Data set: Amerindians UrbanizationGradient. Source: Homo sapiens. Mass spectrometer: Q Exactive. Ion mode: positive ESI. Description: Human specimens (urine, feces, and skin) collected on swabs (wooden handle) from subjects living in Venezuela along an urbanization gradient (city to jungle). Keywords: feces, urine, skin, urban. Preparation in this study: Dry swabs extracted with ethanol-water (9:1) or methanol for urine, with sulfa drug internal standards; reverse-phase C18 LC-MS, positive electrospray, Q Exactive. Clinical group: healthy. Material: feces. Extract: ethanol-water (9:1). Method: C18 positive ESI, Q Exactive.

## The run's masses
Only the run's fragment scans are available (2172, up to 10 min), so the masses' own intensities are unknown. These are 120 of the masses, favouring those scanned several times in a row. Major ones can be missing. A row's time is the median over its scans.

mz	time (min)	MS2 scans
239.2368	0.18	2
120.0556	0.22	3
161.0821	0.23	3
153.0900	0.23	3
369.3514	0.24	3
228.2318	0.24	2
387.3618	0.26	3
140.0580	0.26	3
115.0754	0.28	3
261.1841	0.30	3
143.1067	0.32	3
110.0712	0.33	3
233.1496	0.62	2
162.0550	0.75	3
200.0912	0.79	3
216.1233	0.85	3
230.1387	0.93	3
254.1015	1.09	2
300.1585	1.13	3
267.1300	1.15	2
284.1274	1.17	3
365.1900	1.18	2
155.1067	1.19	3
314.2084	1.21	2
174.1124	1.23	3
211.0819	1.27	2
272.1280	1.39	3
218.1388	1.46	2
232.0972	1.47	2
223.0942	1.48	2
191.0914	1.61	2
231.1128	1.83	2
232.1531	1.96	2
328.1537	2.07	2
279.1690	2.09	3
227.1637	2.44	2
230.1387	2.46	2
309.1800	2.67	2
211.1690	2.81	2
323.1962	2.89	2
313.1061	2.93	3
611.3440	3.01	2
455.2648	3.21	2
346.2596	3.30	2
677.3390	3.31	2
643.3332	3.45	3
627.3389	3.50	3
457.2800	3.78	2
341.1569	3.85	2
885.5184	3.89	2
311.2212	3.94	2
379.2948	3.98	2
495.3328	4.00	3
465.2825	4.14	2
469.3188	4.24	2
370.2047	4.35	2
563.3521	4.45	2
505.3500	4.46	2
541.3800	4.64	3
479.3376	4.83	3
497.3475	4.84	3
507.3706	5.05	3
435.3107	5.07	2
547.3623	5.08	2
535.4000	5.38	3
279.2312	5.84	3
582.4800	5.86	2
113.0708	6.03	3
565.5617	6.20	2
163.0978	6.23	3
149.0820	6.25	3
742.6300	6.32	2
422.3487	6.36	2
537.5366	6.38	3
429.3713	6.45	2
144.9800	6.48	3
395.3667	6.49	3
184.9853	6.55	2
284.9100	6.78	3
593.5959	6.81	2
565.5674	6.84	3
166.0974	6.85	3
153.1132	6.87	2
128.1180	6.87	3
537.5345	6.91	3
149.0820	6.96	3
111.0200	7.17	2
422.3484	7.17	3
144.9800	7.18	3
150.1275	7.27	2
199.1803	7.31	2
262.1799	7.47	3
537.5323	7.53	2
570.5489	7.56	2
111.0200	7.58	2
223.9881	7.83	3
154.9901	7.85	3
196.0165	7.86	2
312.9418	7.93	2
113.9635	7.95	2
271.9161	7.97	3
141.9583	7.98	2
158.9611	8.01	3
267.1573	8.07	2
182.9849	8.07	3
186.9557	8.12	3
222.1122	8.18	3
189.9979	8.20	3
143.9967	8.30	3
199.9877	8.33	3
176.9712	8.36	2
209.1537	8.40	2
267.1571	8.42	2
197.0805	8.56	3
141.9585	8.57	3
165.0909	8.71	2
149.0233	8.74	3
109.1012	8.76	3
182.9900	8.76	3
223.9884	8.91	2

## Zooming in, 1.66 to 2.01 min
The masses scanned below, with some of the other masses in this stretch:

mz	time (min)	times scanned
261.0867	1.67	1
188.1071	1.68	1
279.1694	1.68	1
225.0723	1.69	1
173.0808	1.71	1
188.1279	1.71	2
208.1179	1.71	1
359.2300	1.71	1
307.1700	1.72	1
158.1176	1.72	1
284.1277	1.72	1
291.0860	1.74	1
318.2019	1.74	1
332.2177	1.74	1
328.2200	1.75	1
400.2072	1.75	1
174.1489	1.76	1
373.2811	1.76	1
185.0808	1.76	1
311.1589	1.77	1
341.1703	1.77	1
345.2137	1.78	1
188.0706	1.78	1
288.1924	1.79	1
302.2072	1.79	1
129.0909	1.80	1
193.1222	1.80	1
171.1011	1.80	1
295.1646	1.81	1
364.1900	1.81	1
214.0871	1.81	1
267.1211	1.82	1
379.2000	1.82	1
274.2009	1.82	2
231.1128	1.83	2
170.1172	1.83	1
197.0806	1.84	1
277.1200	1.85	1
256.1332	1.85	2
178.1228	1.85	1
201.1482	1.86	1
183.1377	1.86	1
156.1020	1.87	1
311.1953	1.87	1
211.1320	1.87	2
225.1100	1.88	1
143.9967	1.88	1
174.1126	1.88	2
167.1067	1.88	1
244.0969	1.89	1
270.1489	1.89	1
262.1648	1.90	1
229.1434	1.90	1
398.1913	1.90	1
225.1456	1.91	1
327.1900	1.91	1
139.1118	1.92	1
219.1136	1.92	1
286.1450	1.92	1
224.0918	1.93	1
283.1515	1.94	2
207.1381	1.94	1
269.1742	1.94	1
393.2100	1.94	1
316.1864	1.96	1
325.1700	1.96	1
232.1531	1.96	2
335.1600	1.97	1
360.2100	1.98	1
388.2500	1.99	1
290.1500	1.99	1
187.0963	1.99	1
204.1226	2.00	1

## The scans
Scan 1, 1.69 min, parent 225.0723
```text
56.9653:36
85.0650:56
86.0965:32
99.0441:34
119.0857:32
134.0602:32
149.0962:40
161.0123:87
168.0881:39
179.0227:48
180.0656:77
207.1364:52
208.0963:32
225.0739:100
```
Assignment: Small ions: 99.0441 C5H7O2+, 85.0650 C5H9O+. Formula: undetermined. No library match.

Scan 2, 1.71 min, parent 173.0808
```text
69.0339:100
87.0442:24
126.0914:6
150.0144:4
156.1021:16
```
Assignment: Ion formula probably C8H13O4+. (p = 0.57).
Peak formulas, by exact mass: 87.0442 C4H7O2+ (loss of C4H6O2); 69.0339 C4H5O+

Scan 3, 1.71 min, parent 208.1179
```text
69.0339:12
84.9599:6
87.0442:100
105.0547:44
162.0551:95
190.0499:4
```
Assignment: C8H18NO5+; most likely C8H14O5 as [M+NH4]+. No structure assigned. This scan alone may not settle the call. (p = 0.92).
Ranked candidates for C8H14O5 [M+NH4]+: CC(O)CC(=O)OC(C)CC(=O)O: 17%; 4-hydroxybutanoyl 3-hydroxybutanoate, CC(O)CC(=O)OC(=O)CCCO: 3%; not listed: 80%
Peak formulas, by exact mass: 105.0547 C4H9O3+; 87.0442 C4H7O2+; 69.0339 C4H5O+

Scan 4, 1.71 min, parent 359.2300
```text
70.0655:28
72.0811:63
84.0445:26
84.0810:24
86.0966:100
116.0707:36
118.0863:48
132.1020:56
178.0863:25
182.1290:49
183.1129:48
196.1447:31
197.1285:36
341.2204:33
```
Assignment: Tentatively Gln-Val-Leu, CC(C)CC(NC(=O)C(NC(=O)C(N)CCC(N)=O)C(C)C)C(=O)O or a related isomer (C16H30N4O5, [M+H]+). (p = 0.51).
Ranked candidates for C16H30N4O5 [M+H]+: Gln-Val-Leu, CC(C)CC(NC(=O)C(NC(=O)C(N)CCC(N)=O)C(C)C)C(=O)O: 33%; Gln-Val-Ile, CCC(C)C(NC(=O)C(NC(=O)C(N)CCC(N)=O)C(C)C)C(=O)O: 12%; not listed: 55%
Peak formulas, by exact mass: 197.1285 C10H17N2O2+; 196.1447 C10H18N3O+; 183.1129 C9H15N2O2+; 182.1290 C9H16N3O+; 178.0863 C10H12NO2+; 132.1020 C6H14NO2+; 118.0863 C5H12NO2+; 116.0707 C5H10NO2+; 86.0966 C5H12N+; 84.0810 C5H10N+; 84.0445 C4H6NO+; 72.0811 C4H10N+; 70.0655 C4H8N+

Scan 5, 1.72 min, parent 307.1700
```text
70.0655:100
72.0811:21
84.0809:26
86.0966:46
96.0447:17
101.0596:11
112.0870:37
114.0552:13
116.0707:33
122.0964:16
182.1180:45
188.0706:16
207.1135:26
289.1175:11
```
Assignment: Small ions: 122.0964 C8H12N+, 116.0707 C5H10NO2+, 114.0552 C5H8NO2+, 112.0870 C5H10N3+, 101.0596 C5H9O2+, 96.0447 C5H6NO+, 86.0966 C5H12N+, 84.0809 C5H10N+, 72.0811 C4H10N+, 70.0655 C4H8N+. Commonly read as 86.0966 (leucine or isoleucine immonium), 84.0809 (lysine or pipecolate immonium), 70.0655 (proline immonium), though other structures fit. Formula: undetermined. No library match.

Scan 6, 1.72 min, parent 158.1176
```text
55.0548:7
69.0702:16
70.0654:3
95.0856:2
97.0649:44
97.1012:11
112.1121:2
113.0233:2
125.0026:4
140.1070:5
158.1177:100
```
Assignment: Ion formula C8H16NO2+; adduct and structure open. (p = 1.00).
Peak formulas, by exact mass: 158.1177 precursor; 140.1070 C8H14NO+ (loss of H2O); 112.1121 C7H14N+ (loss of CH2O2); 97.1012 C7H13+ (loss of CH3NO2); 97.0649 C6H9O+ (loss of C2H7NO); 95.0856 C7H11+ (loss of CH5NO2); 70.0654 C4H8N+ (loss of C4H8O2); 69.0702 C5H9+ (loss of C3H7NO2); 55.0548 C4H7+

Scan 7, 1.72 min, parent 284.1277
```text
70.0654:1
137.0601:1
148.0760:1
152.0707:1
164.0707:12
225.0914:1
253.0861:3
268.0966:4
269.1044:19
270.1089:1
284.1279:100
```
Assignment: Ion formula C17H18NO3+; adduct and structure open. (p = 0.92).
Peak formulas, by exact mass: 284.1279 precursor; 269.1044 C16H15NO3+•; 268.0966 C16H14NO3+ (loss of CH4); 253.0861 C16H13O3+ (loss of CH5N); 225.0914 C15H13O2+ (loss of C2H5NO); 164.0707 C9H10NO2+; 152.0707 C8H10NO2+; 148.0760 C9H10NO+; 137.0601 C8H9O2+; 70.0654 C4H8N+

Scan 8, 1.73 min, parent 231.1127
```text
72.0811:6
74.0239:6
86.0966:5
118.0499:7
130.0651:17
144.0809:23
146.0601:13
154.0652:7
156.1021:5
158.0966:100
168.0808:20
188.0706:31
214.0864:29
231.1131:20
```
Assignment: [M+H]+, C13H14N2O2, CC1NC(C(=O)O)Cc2c1[nH]c1ccccc21, Tetrahydroharman-3-carboxylic acid [level 2]. (Harmala alkaloids).
Peak formulas, by exact mass: 231.1131 precursor; 214.0864 C13H12NO2+ (loss of NH3); 188.0706 C11H10NO2+ (loss of C2H5N); 168.0808 C12H10N+ (loss of CH5NO2); 158.0966 C11H12N+ (loss of C2H3NO2); 154.0652 C11H8N+ (loss of C2H7NO2); 146.0601 C9H8NO+ (loss of C4H7NO); 144.0809 C10H10N+ (loss of C3H5NO2); 130.0651 C9H8N+ indolylmethyl (quinolinium); 74.0239 C2H4NO2+

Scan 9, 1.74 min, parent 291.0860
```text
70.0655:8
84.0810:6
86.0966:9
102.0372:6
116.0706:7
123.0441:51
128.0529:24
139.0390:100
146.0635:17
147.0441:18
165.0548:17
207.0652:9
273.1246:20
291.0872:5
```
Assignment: C15H15O6+; most likely C15H14O6 as [M+H]+. No structure assigned. (p = 0.99).
Ranked candidates for C15H14O6 [M+H]+: epicatechin, Oc1cc(O)c2c(c1)OC(c1ccc(O)c(O)c1)C(O)C2: 13%; not listed: 87%
Peak formulas, by exact mass: 291.0872 precursor; 207.0652 C11H11O4+ (loss of C4H4O2); 165.0548 C9H9O3+; 147.0441 C9H7O2+; 139.0390 C7H7O3+; 123.0441 C7H7O2+

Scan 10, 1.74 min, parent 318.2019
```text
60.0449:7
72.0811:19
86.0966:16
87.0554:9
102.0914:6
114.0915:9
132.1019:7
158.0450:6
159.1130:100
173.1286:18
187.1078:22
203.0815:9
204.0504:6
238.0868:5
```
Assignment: C14H28N3O5+; most likely C14H27N3O5 as [M+H]+. No structure assigned. (p = 0.96). Likely class: Carboxylic acids and derivatives.
Ranked candidates for C14H27N3O5 [M+H]+: Ser-Val-Ile, CCC(C)C(NC(=O)C(NC(=O)C(N)CO)C(C)C)C(=O)O: 20%; Ser-Val-Leu, CC(C)CC(NC(=O)C(NC(=O)C(N)CO)C(C)C)C(=O)O: 15%; Ser-Leu-Val, CC(C)CC(NC(=O)C(N)CO)C(=O)NC(C(=O)O)C(C)C: 7%; not listed: 58%
Peak formulas, by exact mass: 187.1078 C8H15N2O3+; 173.1286 C8H17N2O2+; 159.1130 C7H15N2O2+; 158.0450 C6H8NO4+; 132.1019 C6H14NO2+; 114.0915 C6H12NO+; 102.0914 C5H12NO+; 87.0554 C3H7N2O+; 86.0966 C5H12N+; 72.0811 C4H10N+; 60.0449 C2H6NO+

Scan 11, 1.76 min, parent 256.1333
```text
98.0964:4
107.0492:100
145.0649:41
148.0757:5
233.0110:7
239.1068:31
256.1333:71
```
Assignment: Ion formula C16H18NO2+; adduct and structure open. (p = 1.00). Likely class: Isoquinolines and derivatives.
Peak formulas, by exact mass: 256.1333 precursor; 239.1068 C16H15O2+ (loss of NH3); 148.0757 C9H10NO+; 145.0649 C10H9O+; 107.0492 C7H7O+; 98.0964 C6H12N+

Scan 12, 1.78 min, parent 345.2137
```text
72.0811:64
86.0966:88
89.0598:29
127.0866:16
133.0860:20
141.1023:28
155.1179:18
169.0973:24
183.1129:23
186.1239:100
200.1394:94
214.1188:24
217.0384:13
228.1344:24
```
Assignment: C15H29N4O5+; most likely C15H28N4O5 as [M+H]+. No structure assigned. (p = 0.98).
Peak formulas, by exact mass: 228.1344 C10H18N3O3+; 214.1188 C9H16N3O3+; 200.1394 C9H18N3O2+; 186.1239 C8H16N3O2+; 183.1129 C9H15N2O2+; 169.0973 C8H13N2O2+; 155.1179 C8H15N2O+; 141.1023 C7H13N2O+; 133.0860 C6H13O3+; 127.0866 C6H11N2O+; 89.0598 C4H9O2+; 86.0966 C5H12N+; 72.0811 C4H10N+

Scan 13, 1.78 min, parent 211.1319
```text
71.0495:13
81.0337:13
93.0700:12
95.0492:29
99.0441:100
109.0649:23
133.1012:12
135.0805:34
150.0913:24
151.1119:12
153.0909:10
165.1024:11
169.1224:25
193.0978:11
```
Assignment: Ion formula C12H19O3+; adduct and structure open. (p = 1.00).
Peak formulas, by exact mass: 169.1224 C10H17O2+ (loss of C2H2O); 153.0909 C9H13O2+ (loss of C3H6O); 151.1119 C10H15O+ (loss of C2H4O2); 135.0805 C9H11O+ (loss of C3H8O2); 133.1012 C10H13+ (loss of C2H6O3); 109.0649 C7H9O+; 99.0441 C5H7O2+; 95.0492 C6H7O+; 93.0700 C7H9+; 81.0337 C5H5O+; 71.0495 C4H7O+

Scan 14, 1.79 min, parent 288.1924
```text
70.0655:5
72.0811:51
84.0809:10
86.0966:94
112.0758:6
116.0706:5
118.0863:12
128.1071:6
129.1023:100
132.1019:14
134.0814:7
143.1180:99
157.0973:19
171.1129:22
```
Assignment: C13H26N3O4+; most likely C13H25N3O4 as [M+H]+. No structure assigned. (p = 0.98).
Ranked candidates for C13H25N3O4 [M+H]+: Gly-Ile-Val, CCC(C)C(NC(=O)CN)C(=O)NC(C(=O)O)C(C)C: 7%; Gly-Val-Ile, CCC(C)C(NC(=O)C(NC(=O)CN)C(C)C)C(=O)O: 6%; not listed: 87%
Peak formulas, by exact mass: 171.1129 C8H15N2O2+; 157.0973 C7H13N2O2+; 143.1180 C7H15N2O+; 134.0814 C5H12NO3+; 132.1019 C6H14NO2+; 129.1023 C6H13N2O+; 128.1071 C7H14NO+; 118.0863 C5H12NO2+; 116.0706 C5H10NO2+; 112.0758 C6H10NO+; 86.0966 C5H12N+; 84.0809 C5H10N+; 72.0811 C4H10N+; 70.0655 C4H8N+

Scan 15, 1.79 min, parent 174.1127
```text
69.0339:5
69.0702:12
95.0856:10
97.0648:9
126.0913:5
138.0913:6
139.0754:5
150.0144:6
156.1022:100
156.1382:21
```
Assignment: C8H16NO3+; most likely C8H15NO3 as [M+H]+. No structure assigned. (p = 0.93).
Peak formulas, by exact mass: 156.1022 C8H14NO2+ (loss of H2O); 139.0754 C8H11O2+ (loss of H2O + NH3); 138.0913 C8H12NO+ (loss of 2 H2O); 126.0913 C7H12NO+ (loss of CH4O2); 97.0648 C6H9O+ (loss of C2H7NO2); 95.0856 C7H11+ (loss of CH5NO3); 69.0702 C5H9+; 69.0339 C4H5O+

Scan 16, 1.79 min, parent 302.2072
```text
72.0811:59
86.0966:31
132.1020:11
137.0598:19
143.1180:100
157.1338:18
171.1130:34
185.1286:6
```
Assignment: C14H28N3O4+; most likely C14H27N3O4 as [M+H]+. No structure assigned. (p = 0.99).
Ranked candidates for C14H27N3O4 [M+H]+: Ala-Val-Ile, CCC(C)C(NC(=O)C(NC(=O)C(C)N)C(C)C)C(=O)O: 18%; Ala-Val-Leu, CC(C)CC(NC(=O)C(NC(=O)C(C)N)C(C)C)C(=O)O: 12%; not listed: 70%
Peak formulas, by exact mass: 185.1286 C9H17N2O2+; 171.1130 C8H15N2O2+; 157.1338 C8H17N2O+; 143.1180 C7H15N2O+; 137.0598 C8H9O2+; 132.1020 C6H14NO2+; 86.0966 C5H12N+; 72.0811 C4H10N+

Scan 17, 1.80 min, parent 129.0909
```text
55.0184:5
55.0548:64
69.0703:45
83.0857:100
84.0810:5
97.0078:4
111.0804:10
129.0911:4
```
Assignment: C7H13O2+; most likely C7H12O2 as [M+H]+. No structure assigned. (p = 0.93). Likely class: Lactones.
Ranked candidates for C7H12O2 [M+H]+: CCC1CCCC(=O)O1: 4%; 4-butan-2-yloxetan-2-one, CCC(C)C1CC(=O)O1: 4%; CC1CCC(=O)OC1C: 4%; not listed: 88%
Peak formulas, by exact mass: 129.0911 precursor; 111.0804 C7H11O+ (loss of H2O); 83.0857 C6H11+ (loss of CH2O2); 69.0703 C5H9+ (loss of C2H4O2); 55.0548 C4H7+ (loss of C3H6O2); 55.0184 C3H3O+ (loss of C4H10O)

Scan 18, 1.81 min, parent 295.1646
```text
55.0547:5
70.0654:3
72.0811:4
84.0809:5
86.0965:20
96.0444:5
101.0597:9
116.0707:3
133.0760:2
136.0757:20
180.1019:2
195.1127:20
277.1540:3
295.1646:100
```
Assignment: C15H23N2O4+; most likely C15H22N2O4 as [M+H]+. No structure assigned. (p = 0.77).
Peak formulas, by exact mass: 295.1646 precursor; 277.1540 C15H21N2O3+ (loss of H2O); 195.1127 C10H15N2O2+; 180.1019 C10H14NO2+; 136.0757 C8H10NO+; 133.0760 C8H9N2+; 116.0707 C5H10NO2+; 101.0597 C5H9O2+; 96.0444 C5H6NO+; 86.0965 C5H12N+; 84.0809 C5H10N+; 72.0811 C4H10N+; 70.0654 C4H8N+; 55.0547 C4H7+

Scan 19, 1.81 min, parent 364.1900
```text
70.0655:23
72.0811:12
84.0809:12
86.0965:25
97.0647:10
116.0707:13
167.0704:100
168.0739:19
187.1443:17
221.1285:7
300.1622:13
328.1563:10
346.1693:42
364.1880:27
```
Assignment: Small ions: 116.0707 C5H10NO2+, 97.0647 C6H9O+, 86.0965 C5H12N+, 84.0809 C5H10N+, 72.0811 C4H10N+, 70.0655 C4H8N+. Commonly read as 86.0965 (leucine or isoleucine immonium), 70.0655 (proline immonium), though other structures fit. Formula: undetermined. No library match.

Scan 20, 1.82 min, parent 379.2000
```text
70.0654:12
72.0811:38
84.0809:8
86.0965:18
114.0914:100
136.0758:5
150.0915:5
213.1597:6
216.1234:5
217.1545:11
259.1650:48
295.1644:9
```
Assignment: Small ions: 114.0914 C6H12NO+, 86.0965 C5H12N+, 84.0809 C5H10N+, 72.0811 C4H10N+, 70.0654 C4H8N+. Commonly read as 86.0965 (leucine or isoleucine immonium), though other structures fit. Tentative formulas, best first: C15H31N4O5S+ 0.12. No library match.

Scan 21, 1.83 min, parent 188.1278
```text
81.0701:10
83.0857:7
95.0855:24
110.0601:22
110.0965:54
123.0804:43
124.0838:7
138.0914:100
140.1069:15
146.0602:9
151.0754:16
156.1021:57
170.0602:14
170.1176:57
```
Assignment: C9H18NO3+; most likely C9H17NO3 as [M+H]+. No structure assigned. (p = 0.76).
Peak formulas, by exact mass: 170.1176 C9H16NO2+ (loss of H2O); 156.1021 C8H14NO2+ (loss of CH4O); 140.1069 C8H14NO+ (loss of CH4O2); 138.0914 C8H12NO+; 123.0804 C8H11O+; 110.0965 C7H12N+ (loss of C2H6O3); 110.0601 C6H8NO+; 95.0855 C7H11+ (loss of C2H7NO3); 83.0857 C6H11+; 81.0701 C6H9+

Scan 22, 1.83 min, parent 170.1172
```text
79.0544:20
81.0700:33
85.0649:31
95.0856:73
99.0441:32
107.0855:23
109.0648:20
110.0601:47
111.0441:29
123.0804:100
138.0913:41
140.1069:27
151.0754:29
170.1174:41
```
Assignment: Ion formula C9H16NO2+; adduct and structure open. (p = 1.00).
Peak formulas, by exact mass: 170.1174 precursor; 140.1069 C8H14NO+ (loss of CH2O); 138.0913 C8H12NO+ (loss of CH4O); 123.0804 C8H11O+ (loss of CH5NO); 111.0441 C6H7O2+ (loss of C3H9N); 110.0601 C6H8NO+ (loss of C3H8O); 109.0648 C7H9O+ (loss of C2H7NO); 107.0855 C8H11+ (loss of CH5NO2); 99.0441 C5H7O2+ (loss of C4H9N); 95.0856 C7H11+ (loss of C2H5NO2); 85.0649 C5H9O+ (loss of C4H7NO); 81.0700 C6H9+ (loss of C3H7NO2); 79.0544 C6H7+ (loss of C3H9NO2)

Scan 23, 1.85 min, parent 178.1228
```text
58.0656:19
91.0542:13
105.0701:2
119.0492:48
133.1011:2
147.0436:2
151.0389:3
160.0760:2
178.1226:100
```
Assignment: Ion formula C11H16NO+; adduct and structure open. (p = 1.00).
Ranked candidates for C11H16NO [M]+: (2-formylphenyl)methyl-trimethylazanium, C[N+](C)(C)Cc1ccccc1C=O: 16%; trimethyl(phenacyl)azanium, C[N+](C)(C)CC(=O)c1ccccc1: 9%; (3-formylphenyl)methyl-trimethylazanium, C[N+](C)(C)Cc1cccc(C=O)c1: 6%; not listed: 69%
Peak formulas, by exact mass: 178.1226 precursor; 133.1011 C10H13+ (loss of CH3NO); 119.0492 C8H7O+ (loss of C3H9N); 105.0701 C8H9+ (loss of C3H7NO); 91.0542 C7H7+ (loss of C4H9NO); 58.0656 C3H8N+

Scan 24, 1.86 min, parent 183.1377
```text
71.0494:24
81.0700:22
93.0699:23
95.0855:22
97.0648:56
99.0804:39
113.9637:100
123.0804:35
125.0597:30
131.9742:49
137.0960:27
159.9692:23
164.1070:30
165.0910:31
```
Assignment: C11H19O2+; most likely C11H18O2 as [M+H]+. No structure assigned. (p = 0.72).
Peak formulas, by exact mass: 137.0960 C9H13O+ (loss of C2H6O); 125.0597 C7H9O2+ (loss of C4H10); 123.0804 C8H11O+ (loss of C3H8O); 99.0804 C6H11O+ (loss of C5H8O); 97.0648 C6H9O+ (loss of C5H10O); 95.0855 C7H11+ (loss of C4H8O2); 93.0699 C7H9+ (loss of C4H10O2); 81.0700 C6H9+; 71.0494 C4H7O+

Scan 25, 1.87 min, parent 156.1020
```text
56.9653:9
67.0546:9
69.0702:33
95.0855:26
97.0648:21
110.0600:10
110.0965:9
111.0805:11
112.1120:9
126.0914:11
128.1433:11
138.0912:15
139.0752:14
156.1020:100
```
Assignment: Ion formula C8H14NO2+; adduct and structure open. (p = 0.99).
Peak formulas, by exact mass: 156.1020 precursor; 139.0752 C8H11O2+ (loss of NH3); 138.0912 C8H12NO+ (loss of H2O); 126.0914 C7H12NO+ (loss of CH2O); 112.1120 C7H14N+ (loss of CO2); 111.0805 C7H11O+ (loss of CH3NO); 110.0965 C7H12N+ (loss of CH2O2); 110.0600 C6H8NO+ (loss of C2H6O); 97.0648 C6H9O+ (loss of C2H5NO); 95.0855 C7H11+ (loss of CH3NO2); 69.0702 C5H9+ (loss of C3H5NO2); 67.0546 C5H7+ (loss of C3H7NO2)

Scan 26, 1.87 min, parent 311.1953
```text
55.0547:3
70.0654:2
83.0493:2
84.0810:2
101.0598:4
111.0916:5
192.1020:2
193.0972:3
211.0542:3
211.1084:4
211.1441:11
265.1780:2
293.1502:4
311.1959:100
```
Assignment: Small ions: 111.0916 C6H11N2+, 101.0598 C5H9O2+, 84.0810 C5H10N+, 83.0493 C5H7O+, 70.0654 C4H8N+, 55.0547 C4H7+. Commonly read as 84.0810 (lysine or pipecolate immonium), 70.0654 (proline immonium), though other structures fit. Tentative formulas, best first: C16H27N2O4+ 0.48. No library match.

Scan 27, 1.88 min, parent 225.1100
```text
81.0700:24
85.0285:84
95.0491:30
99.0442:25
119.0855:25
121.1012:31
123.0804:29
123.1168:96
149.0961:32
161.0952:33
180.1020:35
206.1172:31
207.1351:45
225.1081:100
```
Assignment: Mass differences fit CH2O2 + H2O to 161.0952. Small ions: 123.1168 C9H15+, 99.0442 C5H7O2+, 85.0285 C4H5O2+, 81.0700 C6H9+. Formula: undetermined. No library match.

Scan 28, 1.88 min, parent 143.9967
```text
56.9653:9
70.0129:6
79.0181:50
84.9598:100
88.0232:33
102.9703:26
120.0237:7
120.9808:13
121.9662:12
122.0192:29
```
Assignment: Likely inorganic or metal-containing ion. This scan alone may not settle the call. (p = 0.78)

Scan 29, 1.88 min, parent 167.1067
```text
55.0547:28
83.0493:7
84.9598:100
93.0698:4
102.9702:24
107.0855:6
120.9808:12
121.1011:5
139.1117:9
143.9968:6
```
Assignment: Ion formula C10H15O2+; adduct and structure open. Much of the strong signal is not assigned to this ion.

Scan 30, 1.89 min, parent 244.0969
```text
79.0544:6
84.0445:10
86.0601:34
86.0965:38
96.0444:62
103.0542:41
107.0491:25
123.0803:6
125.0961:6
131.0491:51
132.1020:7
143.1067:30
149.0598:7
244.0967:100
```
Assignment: Ion formula probably C14H14NO3+. (p = 0.67).
Ranked candidates for C14H14NO3 [M]+: 2-(3-hydroxypyridin-1-ium-1-yl)-3-phenylpropanoate, O=C(O)C(Cc1ccccc1)[n+]1cccc(O)c1: 38%; not listed: 62%
Peak formulas, by exact mass: 244.0967 precursor; 149.0598 C9H9O2+ (loss of C5H5NO); 131.0491 C9H7O+; 123.0803 C8H11O+; 107.0491 C7H7O+; 103.0542 C8H7+; 96.0444 C5H6NO+; 86.0601 C4H8NO+; 84.0445 C4H6NO+; 79.0544 C6H7+

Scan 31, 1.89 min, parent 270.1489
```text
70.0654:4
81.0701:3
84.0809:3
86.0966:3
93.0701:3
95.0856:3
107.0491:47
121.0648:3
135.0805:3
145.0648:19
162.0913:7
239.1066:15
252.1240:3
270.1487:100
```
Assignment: C17H20NO2+; most likely C17H19NO2 as [M+H]+. No structure assigned. (p = 0.92). Likely class: Isoquinolines and derivatives.
Peak formulas, by exact mass: 270.1487 precursor; 239.1066 C16H15O2+ (loss of CH5N); 162.0913 C10H12NO+; 145.0648 C10H9O+; 135.0805 C9H11O+; 121.0648 C8H9O+; 107.0491 C7H7O+; 95.0856 C7H11+; 93.0701 C7H9+; 86.0966 C5H12N+; 84.0809 C5H10N+; 81.0701 C6H9+; 70.0654 C4H8N+

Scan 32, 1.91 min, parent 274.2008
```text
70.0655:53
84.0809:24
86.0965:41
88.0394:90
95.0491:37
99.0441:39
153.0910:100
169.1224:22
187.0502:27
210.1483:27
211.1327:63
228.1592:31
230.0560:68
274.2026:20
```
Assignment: C14H28NO4+; most likely C14H27NO4 as [M+H]+. No structure assigned. This scan alone may not settle the call. (p = 0.72).
Peak formulas, by exact mass: 274.2026 precursor; 228.1592 C12H22NO3+ (loss of C2H6O); 211.1327 C12H19O3+; 210.1483 C12H20NO2+; 169.1224 C10H17O2+; 99.0441 C5H7O2+; 95.0491 C6H7O+; 88.0394 C3H6NO2+; 86.0965 C5H12N+; 84.0809 C5H10N+; 70.0655 C4H8N+

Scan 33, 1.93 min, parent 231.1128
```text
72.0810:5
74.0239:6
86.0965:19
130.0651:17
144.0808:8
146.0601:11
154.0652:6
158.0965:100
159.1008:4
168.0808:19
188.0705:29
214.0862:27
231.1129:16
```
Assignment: Putatively Tetrahydroharman-3-carboxylic acid (C13H14N2O2, [M+H]+): CC1NC(C(=O)O)Cc2c1[nH]c1ccccc21. Compound class: Harmala alkaloids.
Peak formulas, by exact mass: 231.1129 precursor; 214.0862 C13H12NO2+ (loss of NH3); 188.0705 C11H10NO2+ (loss of C2H5N); 168.0808 C12H10N+ (loss of CH5NO2); 158.0965 C11H12N+ (loss of C2H3NO2); 154.0652 C11H8N+ (loss of C2H7NO2); 146.0601 C9H8NO+ (loss of C4H7NO); 144.0808 C10H10N+ (loss of C3H5NO2); 130.0651 C9H8N+ indolylmethyl (quinolinium); 74.0239 C2H4NO2+

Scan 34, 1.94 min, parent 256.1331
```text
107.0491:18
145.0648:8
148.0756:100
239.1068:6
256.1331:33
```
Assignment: Tentatively Oc1cccc(CC2NCCc3cc(O)ccc32)c1 or a related isomer (C16H17NO2, [M+H]+). (p = 0.51). Likely class: Isoquinolines and derivatives.
Ranked candidates for C16H17NO2 [M+H]+: Oc1cccc(CC2NCCc3cc(O)ccc32)c1: 15%; Oc1cccc(CC2NCCc3ccc(O)cc32)c1 (in silico): 6%; not listed: 79%
Peak formulas, by exact mass: 256.1331 precursor; 239.1068 C16H15O2+ (loss of NH3); 148.0756 C9H10NO+; 145.0648 C10H9O+; 107.0491 C7H7O+

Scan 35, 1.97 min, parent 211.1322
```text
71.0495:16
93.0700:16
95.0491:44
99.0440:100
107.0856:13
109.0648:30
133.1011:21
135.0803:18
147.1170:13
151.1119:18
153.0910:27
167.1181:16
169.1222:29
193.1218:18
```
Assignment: Ion formula C12H19O3+; adduct and structure open. (p = 1.00).
Peak formulas, by exact mass: 193.1218 C12H17O2+ (loss of H2O); 169.1222 C10H17O2+ (loss of C2H2O); 153.0910 C9H13O2+ (loss of C3H6O); 151.1119 C10H15O+ (loss of C2H4O2); 147.1170 C11H15+ (loss of CH2O2 + H2O); 135.0803 C9H11O+ (loss of C3H8O2); 133.1011 C10H13+ (loss of C2H6O3); 109.0648 C7H9O+; 107.0856 C8H11+; 99.0440 C5H7O2+; 95.0491 C6H7O+; 93.0700 C7H9+; 71.0495 C4H7O+

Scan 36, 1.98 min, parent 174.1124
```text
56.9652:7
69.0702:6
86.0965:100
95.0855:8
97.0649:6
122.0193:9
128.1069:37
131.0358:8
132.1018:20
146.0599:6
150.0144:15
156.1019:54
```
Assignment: C8H16NO3+; most likely C8H15NO3 as [M+H]+. No structure assigned. (p = 0.93). Likely class: Carboxylic acids and derivatives.
Ranked candidates for C8H15NO3 [M+H]+: N-acetyl-l-leucine, CC(=O)NC(CC(C)C)C(=O)O: 18%; N-Acetyl-allo-isoleucine, CCC(C)C(NC(C)=O)C(=O)O: 12%; N-acetyl-d-norleucine, CCCCC(NC(C)=O)C(=O)O: 10%; not listed: 60%
Peak formulas, by exact mass: 156.1019 C8H14NO2+ (loss of H2O); 132.1018 C6H14NO2+ (loss of C2H2O); 128.1069 C7H14NO+ (loss of CH2O2); 97.0649 C6H9O+ (loss of C2H7NO2); 95.0855 C7H11+ (loss of CH5NO3); 86.0965 C5H12N+ (loss of C3H4O3); 69.0702 C5H9+

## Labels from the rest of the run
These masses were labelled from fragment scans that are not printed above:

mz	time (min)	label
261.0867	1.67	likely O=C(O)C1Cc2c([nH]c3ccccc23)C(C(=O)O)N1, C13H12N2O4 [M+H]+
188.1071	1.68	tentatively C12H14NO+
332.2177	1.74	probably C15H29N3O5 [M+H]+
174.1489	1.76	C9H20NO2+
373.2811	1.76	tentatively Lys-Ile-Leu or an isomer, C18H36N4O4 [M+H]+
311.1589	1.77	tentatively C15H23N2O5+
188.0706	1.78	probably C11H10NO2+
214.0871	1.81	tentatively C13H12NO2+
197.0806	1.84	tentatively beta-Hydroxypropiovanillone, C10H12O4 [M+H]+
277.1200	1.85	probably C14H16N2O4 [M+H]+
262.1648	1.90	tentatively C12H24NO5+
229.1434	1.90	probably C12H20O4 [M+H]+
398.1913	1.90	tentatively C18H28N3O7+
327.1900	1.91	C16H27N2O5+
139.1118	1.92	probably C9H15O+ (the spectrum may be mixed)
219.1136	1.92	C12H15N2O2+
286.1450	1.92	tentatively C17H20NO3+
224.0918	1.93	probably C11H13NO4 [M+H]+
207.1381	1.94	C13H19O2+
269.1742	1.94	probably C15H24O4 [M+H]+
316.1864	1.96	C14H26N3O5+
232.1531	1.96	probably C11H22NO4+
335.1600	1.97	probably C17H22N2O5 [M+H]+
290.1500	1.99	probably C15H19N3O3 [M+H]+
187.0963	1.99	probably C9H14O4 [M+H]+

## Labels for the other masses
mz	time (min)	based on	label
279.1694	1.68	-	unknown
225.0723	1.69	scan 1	unknown
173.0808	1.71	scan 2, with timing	probably [M+H-H2O]+ of the molecule that gives 208.1179 (C8H14O5)
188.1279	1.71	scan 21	probably C9H17NO3 [M+H]+
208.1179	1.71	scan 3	probably C8H14O5 [M+NH4]+
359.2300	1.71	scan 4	tentatively Gln-Val-Leu or an isomer, C16H30N4O5 [M+H]+
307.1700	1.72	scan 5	unknown
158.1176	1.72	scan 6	C8H16NO2+
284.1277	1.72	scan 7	C17H18NO3+
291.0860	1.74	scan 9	probably C15H14O6 [M+H]+
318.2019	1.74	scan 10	probably C14H27N3O5 [M+H]+
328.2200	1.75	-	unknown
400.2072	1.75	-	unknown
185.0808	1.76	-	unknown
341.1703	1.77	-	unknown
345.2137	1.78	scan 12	probably C15H28N4O5 [M+H]+
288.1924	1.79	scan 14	probably C13H25N3O4 [M+H]+
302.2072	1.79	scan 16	probably C14H27N3O4 [M+H]+
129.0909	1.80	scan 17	probably C7H12O2 [M+H]+
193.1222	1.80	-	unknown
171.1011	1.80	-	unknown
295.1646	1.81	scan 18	probably C15H22N2O4 [M+H]+
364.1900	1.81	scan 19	unknown
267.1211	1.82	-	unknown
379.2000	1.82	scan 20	unknown
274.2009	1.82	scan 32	probably C14H27NO4 [M+H]+
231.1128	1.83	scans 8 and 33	putatively Tetrahydroharman-3-carboxylic acid, C13H14N2O2 [M+H]+
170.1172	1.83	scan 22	C9H16NO2+
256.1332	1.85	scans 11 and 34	tentatively Oc1cccc(CC2NCCc3cc(O)ccc32)c1 or an isomer, C16H17NO2 [M+H]+
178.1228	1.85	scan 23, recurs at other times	C11H16NO+ (perhaps background, or a peak's tail)
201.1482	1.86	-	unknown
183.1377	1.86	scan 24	probably C11H18O2 [M+H]+
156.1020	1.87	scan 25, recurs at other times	C8H14NO2+ (perhaps background, or a peak's tail)
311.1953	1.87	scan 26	unknown
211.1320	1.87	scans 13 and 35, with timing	probably [M+H-H2O]+ of the molecule that gives 229.1434 (C12H20O4)
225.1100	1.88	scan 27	unknown
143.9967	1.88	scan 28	probably an inorganic or metal-containing ion
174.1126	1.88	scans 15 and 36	probably C8H15NO3 [M+H]+
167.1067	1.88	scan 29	probably C10H15O2+ (the spectrum may be mixed)
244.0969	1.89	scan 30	tentatively C14H14NO3+
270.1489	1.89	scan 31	probably C17H19NO2 [M+H]+
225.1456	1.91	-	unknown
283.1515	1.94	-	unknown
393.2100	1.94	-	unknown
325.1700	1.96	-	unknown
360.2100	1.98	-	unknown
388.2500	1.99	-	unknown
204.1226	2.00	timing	probably [M+NH4]+ of the molecule that gives 187.0963 (C9H14O4)

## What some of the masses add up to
- At 1.71 min, 2 masses probably come from one molecule, C8H14O5: 208.1179 [M+NH4]+ and 173.0808 [M+H-H2O]+.
- At 1.90 min, 2 masses probably come from one molecule, C12H20O4: 229.1434 [M+H]+ and 211.1320 [M+H-H2O]+.
- At 1.99 min, 2 masses probably come from one molecule, C9H14O4: 187.0963 [M+H]+ and 204.1226 [M+NH4]+.